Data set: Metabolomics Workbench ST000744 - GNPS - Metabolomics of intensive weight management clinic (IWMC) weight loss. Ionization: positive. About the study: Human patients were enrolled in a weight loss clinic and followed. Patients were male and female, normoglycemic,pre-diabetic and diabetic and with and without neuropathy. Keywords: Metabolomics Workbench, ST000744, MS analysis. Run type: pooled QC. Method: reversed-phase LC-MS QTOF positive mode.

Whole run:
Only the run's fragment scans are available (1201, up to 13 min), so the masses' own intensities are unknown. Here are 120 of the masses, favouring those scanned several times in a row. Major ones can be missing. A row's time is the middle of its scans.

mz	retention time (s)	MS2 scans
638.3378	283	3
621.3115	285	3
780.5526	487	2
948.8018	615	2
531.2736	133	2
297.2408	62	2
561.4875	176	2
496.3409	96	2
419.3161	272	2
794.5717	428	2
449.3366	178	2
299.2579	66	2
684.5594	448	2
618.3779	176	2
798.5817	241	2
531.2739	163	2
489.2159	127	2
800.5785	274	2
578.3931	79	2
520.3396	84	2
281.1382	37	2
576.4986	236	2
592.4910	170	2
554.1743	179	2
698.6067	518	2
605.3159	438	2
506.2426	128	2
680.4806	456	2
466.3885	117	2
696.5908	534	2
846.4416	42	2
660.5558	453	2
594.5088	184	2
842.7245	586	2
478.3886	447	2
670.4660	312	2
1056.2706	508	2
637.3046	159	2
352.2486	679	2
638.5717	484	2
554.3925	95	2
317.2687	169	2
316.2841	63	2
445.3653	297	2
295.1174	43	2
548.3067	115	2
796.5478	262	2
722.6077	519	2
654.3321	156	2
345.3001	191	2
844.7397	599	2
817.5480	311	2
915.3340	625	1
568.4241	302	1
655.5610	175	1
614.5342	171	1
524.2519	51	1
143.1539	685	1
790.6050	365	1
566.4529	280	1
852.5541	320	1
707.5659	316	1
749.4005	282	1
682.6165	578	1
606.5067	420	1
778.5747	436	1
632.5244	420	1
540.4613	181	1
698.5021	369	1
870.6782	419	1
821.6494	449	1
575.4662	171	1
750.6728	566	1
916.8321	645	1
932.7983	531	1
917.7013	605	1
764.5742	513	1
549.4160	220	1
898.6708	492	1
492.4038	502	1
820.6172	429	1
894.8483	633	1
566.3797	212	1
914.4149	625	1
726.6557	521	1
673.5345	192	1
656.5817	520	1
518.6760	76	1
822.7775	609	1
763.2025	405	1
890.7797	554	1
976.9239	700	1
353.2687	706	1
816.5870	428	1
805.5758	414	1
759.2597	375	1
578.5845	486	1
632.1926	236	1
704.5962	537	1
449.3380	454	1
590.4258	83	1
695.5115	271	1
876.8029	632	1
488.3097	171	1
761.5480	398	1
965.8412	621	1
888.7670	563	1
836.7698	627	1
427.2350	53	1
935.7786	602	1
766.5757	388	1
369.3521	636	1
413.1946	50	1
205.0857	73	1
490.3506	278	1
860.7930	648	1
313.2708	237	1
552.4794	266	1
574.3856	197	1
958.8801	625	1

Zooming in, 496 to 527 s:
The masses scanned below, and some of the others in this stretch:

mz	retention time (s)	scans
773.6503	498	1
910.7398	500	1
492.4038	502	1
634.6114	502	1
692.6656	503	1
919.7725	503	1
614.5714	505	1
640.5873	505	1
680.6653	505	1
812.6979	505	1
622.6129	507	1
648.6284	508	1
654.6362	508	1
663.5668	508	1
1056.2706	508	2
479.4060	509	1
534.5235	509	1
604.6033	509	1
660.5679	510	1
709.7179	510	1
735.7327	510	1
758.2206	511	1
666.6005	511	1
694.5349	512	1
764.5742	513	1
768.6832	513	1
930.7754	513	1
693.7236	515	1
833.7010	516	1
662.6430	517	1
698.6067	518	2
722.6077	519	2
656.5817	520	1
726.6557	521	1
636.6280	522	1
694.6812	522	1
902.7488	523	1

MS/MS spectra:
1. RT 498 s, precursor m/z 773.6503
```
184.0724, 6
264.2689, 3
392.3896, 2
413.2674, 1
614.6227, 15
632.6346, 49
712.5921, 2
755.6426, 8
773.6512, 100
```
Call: Ion formula C44H90N2O6P+; adduct and structure open. Class: Organic phosphoric acids and derivatives.
Annotated peaks: 773.6512 C44H90N2O6P+ precursor; 755.6426 C44H88N2O5P+ (H2O lost); 632.6346 C42H82NO2+; 614.6227 C42H80NO+; 264.2689 C18H34N+; 184.0724 C5H15NO4P+

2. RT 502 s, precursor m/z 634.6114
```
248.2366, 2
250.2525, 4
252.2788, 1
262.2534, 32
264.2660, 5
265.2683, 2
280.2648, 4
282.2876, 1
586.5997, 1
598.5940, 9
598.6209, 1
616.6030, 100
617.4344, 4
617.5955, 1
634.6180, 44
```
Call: C41H80NO3+; most likely C41H79NO3 as [M+H]+. No structure assigned.
Annotated peaks: 634.6180 C41H80NO3+ precursor; 616.6030 C41H78NO2+ (H2O lost); 598.5940 C41H76NO+ (2 H2O lost); 262.2534 C18H32N+

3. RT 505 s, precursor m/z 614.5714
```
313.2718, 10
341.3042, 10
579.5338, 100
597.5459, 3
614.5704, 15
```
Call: Ion formula probably C37H76NO5+.
Annotated peaks: 614.5704 C37H76NO5+ precursor; 579.5338 C37H71O4+ (H2O + NH3 lost); 341.3042 C21H41O3+; 313.2718 C19H37O3+

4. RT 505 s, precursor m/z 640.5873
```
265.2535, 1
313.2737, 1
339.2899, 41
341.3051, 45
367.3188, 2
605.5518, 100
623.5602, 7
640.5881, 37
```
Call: diacylglycerol; DG 18:0_18:1; C39H74O5; [M+NH4]+.
Annotated peaks: 640.5881 C39H78NO5+ precursor; 623.5602 C39H75O5+ (NH3 lost); 605.5518 C39H73O4+ (H2O + NH3 lost); 341.3051 C21H41O3+; 339.2899 C21H39O3+

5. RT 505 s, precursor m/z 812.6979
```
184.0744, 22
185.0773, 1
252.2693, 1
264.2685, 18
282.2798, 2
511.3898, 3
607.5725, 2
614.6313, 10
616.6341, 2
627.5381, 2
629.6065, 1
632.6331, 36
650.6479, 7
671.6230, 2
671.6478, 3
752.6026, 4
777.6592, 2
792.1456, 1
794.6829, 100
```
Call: C48H94NO8+; most likely C48H93NO8 as [M+H]+. No structure assigned. Class: Sphingolipids.
Annotated peaks: 794.6829 C48H92NO7+ (H2O lost); 632.6331 C42H82NO2+; 264.2685 C18H34N+

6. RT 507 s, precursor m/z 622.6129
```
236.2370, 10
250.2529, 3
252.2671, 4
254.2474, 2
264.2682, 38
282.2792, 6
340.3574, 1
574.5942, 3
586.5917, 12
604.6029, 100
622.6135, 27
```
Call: Level 3: Cer 18:1;O2/22:0 | C40H79NO3 | [M+H]+.
Annotated peaks: 622.6135 C40H80NO3+ precursor; 604.6029 C40H78NO2+ (H2O lost); 586.5917 C40H76NO+ (2 H2O lost); 282.2792 C18H36NO+; 264.2682 C18H34N+; 236.2370 C16H30N+

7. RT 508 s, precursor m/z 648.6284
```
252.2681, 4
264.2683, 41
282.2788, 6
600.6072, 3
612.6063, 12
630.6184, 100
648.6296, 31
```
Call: Fragments are those of a ceramide. Mass fits Cer 18:1;O2/24:1, C42H81NO3, as [M+H]+.
Annotated peaks: 648.6296 C42H82NO3+ precursor; 630.6184 C42H80NO2+ (H2O lost); 612.6063 C42H78NO+ (2 H2O lost); 282.2788 C18H36NO+; 264.2683 C18H34N+; 252.2681 C17H34N+

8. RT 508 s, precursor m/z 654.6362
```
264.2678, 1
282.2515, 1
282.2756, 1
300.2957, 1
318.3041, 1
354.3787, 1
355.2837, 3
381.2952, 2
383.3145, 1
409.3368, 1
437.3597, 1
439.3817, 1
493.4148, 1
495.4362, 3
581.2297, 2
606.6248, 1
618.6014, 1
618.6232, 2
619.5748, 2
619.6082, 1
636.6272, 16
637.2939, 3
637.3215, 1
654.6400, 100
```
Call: Tentative formulas, best first: C41H84NO4+, score 0.74. Top candidate: [M+H]+ of C41H83NO4. If C41H84NO4+: assigned product ions: 636.6272 C41H82NO3+, 355.2837 C21H39O4+, 264.2678 C18H34N+.

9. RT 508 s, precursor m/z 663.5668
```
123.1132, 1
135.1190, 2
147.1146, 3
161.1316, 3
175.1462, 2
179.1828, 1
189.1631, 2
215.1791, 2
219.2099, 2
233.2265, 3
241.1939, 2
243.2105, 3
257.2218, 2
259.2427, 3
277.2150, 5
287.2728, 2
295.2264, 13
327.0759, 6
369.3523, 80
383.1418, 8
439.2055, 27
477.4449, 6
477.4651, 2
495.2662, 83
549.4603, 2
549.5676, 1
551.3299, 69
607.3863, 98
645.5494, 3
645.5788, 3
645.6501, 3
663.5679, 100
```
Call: C45H75O3+; most likely C45H74O3 as [M+H]+. No structure assigned.

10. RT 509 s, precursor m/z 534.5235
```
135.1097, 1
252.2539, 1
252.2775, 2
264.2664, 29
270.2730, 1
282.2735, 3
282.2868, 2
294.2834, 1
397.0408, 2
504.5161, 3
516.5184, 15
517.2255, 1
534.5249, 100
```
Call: Cer 18:1;O2/17:0, C35H69NO3, [M+H-H2O]+; ceramide by its class-specific fragments.

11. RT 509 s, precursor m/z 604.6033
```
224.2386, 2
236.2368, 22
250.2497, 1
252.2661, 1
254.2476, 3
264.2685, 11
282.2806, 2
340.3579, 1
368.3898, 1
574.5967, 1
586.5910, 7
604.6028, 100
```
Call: Appears at about the same time as scan 6, and together they fit one molecule, C40H79NO3, as [M+H]+ there and [M+H-H2O]+ here. So this ion is probably C40H78NO2+.
Annotated peaks: 604.6028 C40H78NO2+ precursor; 586.5910 C40H76NO+ (H2O lost); 264.2685 C18H34N+; 254.2476 C16H32NO+; 236.2368 C16H30N+

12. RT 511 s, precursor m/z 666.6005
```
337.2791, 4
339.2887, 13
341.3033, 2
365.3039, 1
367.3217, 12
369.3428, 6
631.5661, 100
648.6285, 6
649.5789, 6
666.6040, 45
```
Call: C41H80NO5+; most likely C41H76O5 as [M+NH4]+. No structure assigned. Class: Glycerolipids.
Annotated peaks: 666.6040 C41H80NO5+ precursor; 649.5789 C41H77O5+ (NH3 lost); 631.5661 C41H75O4+ (H2O + NH3 lost); 367.3217 C23H43O3+; 339.2887 C21H39O3+

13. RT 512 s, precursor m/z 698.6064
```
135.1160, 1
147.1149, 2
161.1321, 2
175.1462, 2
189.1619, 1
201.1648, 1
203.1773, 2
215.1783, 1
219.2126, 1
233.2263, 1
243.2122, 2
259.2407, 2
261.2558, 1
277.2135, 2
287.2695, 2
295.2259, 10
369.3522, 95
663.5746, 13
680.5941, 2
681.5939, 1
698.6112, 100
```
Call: C45H80NO4+; most likely C45H76O4 as [M+NH4]+. No structure assigned.
Annotated peaks: 698.6112 C45H80NO4+ precursor; 369.3522 C27H45+; 295.2259 C18H31O3+

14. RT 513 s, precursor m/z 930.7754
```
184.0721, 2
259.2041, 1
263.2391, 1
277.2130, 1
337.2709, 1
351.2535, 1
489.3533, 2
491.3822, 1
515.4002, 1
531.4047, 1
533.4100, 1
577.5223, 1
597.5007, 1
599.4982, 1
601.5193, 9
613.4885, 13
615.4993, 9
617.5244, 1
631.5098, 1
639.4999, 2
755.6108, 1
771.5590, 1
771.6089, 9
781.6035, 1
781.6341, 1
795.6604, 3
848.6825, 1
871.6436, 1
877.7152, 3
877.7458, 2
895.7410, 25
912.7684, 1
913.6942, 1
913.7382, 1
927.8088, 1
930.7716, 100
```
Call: Ion formula C57H104NO8+; adduct and structure open. Class: Glycerolipids.
Annotated peaks: 930.7716 C57H104NO8+ precursor; 912.7684 C57H102NO7+ (H2O lost); 895.7410 C57H99O7+ (H2O + NH3 lost); 877.7458 C54H101O8+ (C3H3N lost); 795.6604 C47H89NO8+•; 771.6089 C48H83O7+; 615.4993 C39H67O5+; 601.5193 C39H69O4+; 489.3533 C37H45+

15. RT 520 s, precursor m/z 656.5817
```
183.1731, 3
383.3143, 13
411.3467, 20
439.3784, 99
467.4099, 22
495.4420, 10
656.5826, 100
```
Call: Lipid: TG 36:0 (C39H74O6, [M+NH4]+). Sum composition; the individual chains are not resolved.
Annotated peaks: 656.5826 C39H78NO6+ precursor; 495.4420 C31H59O4+; 467.4099 C29H55O4+; 439.3784 C27H51O4+; 411.3467 C25H47O4+; 383.3143 C23H43O4+

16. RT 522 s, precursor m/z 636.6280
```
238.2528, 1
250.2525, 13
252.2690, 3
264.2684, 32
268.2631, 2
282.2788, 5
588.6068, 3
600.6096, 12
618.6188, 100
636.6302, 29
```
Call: ceramide; Cer 41:1;O2; C41H81NO3; [M+H]+.
Annotated peaks: 636.6302 C41H82NO3+ precursor; 618.6188 C41H80NO2+ (H2O lost); 600.6096 C41H78NO+ (2 H2O lost); 282.2788 C18H36NO+; 264.2684 C18H34N+; 250.2525 C17H32N+

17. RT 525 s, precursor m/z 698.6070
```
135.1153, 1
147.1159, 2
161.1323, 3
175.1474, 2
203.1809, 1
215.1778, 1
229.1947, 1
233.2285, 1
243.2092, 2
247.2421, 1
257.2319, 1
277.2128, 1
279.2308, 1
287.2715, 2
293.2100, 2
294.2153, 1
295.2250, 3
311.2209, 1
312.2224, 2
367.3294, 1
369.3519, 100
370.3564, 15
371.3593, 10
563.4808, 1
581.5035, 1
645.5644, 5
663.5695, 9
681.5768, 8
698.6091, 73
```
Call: C45H80NO4+; most likely C45H76O4 as [M+NH4]+. No structure assigned. Class: Steroids and steroid derivatives.
Annotated peaks: 698.6091 C45H80NO4+ precursor; 681.5768 C45H77O4+ (NH3 lost); 663.5695 C45H75O3+ (H2O + NH3 lost); 369.3519 C27H45+

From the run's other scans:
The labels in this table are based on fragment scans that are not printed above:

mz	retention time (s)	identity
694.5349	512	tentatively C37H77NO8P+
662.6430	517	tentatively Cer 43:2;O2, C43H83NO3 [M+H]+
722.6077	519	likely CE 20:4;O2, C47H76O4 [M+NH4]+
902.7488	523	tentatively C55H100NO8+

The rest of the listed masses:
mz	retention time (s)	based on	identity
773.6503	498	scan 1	C44H90N2O6P+
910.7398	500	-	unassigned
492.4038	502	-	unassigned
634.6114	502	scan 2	probably C41H79NO3 [M+H]+
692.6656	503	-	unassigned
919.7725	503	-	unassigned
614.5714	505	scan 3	tentatively C37H76NO5+
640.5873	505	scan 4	DG 18:0_18:1, C39H74O5 [M+NH4]+
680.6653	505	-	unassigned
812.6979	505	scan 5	probably C48H93NO8 [M+H]+
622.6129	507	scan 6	Cer 18:1;O2/22:0, C40H79NO3 [M+H]+
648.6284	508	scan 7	Cer 18:1;O2/24:1, C42H81NO3 [M+H]+
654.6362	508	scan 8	unassigned
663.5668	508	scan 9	probably C45H74O3 [M+H]+
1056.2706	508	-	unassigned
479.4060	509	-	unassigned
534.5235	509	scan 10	Cer 18:1;O2/17:0, C35H69NO3 [M+H-H2O]+
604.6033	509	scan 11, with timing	probably [M+H-H2O]+ of the molecule that gives 622.6129 (Cer 18:1;O2/22:0)
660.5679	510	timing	probably [M+K]+ of the molecule that gives 622.6129 (Cer 18:1;O2/22:0)
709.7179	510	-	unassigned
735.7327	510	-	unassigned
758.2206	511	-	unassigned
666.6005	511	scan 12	probably C41H76O5 [M+NH4]+
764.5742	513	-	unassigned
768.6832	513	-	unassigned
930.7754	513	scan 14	C57H104NO8+
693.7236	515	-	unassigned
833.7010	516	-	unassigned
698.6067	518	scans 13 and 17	probably C45H76O4 [M+NH4]+
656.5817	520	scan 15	TG 36:0, C39H74O6 [M+NH4]+
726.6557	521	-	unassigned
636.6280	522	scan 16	Cer 41:1;O2, C41H81NO3 [M+H]+
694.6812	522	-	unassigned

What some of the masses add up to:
- At 507 s, 3 masses probably come from one molecule, Cer 18:1;O2/22:0 (C40H79NO3): 622.6129 [M+H]+, 660.5679 [M+K]+ and 604.6033 [M+H-H2O]+.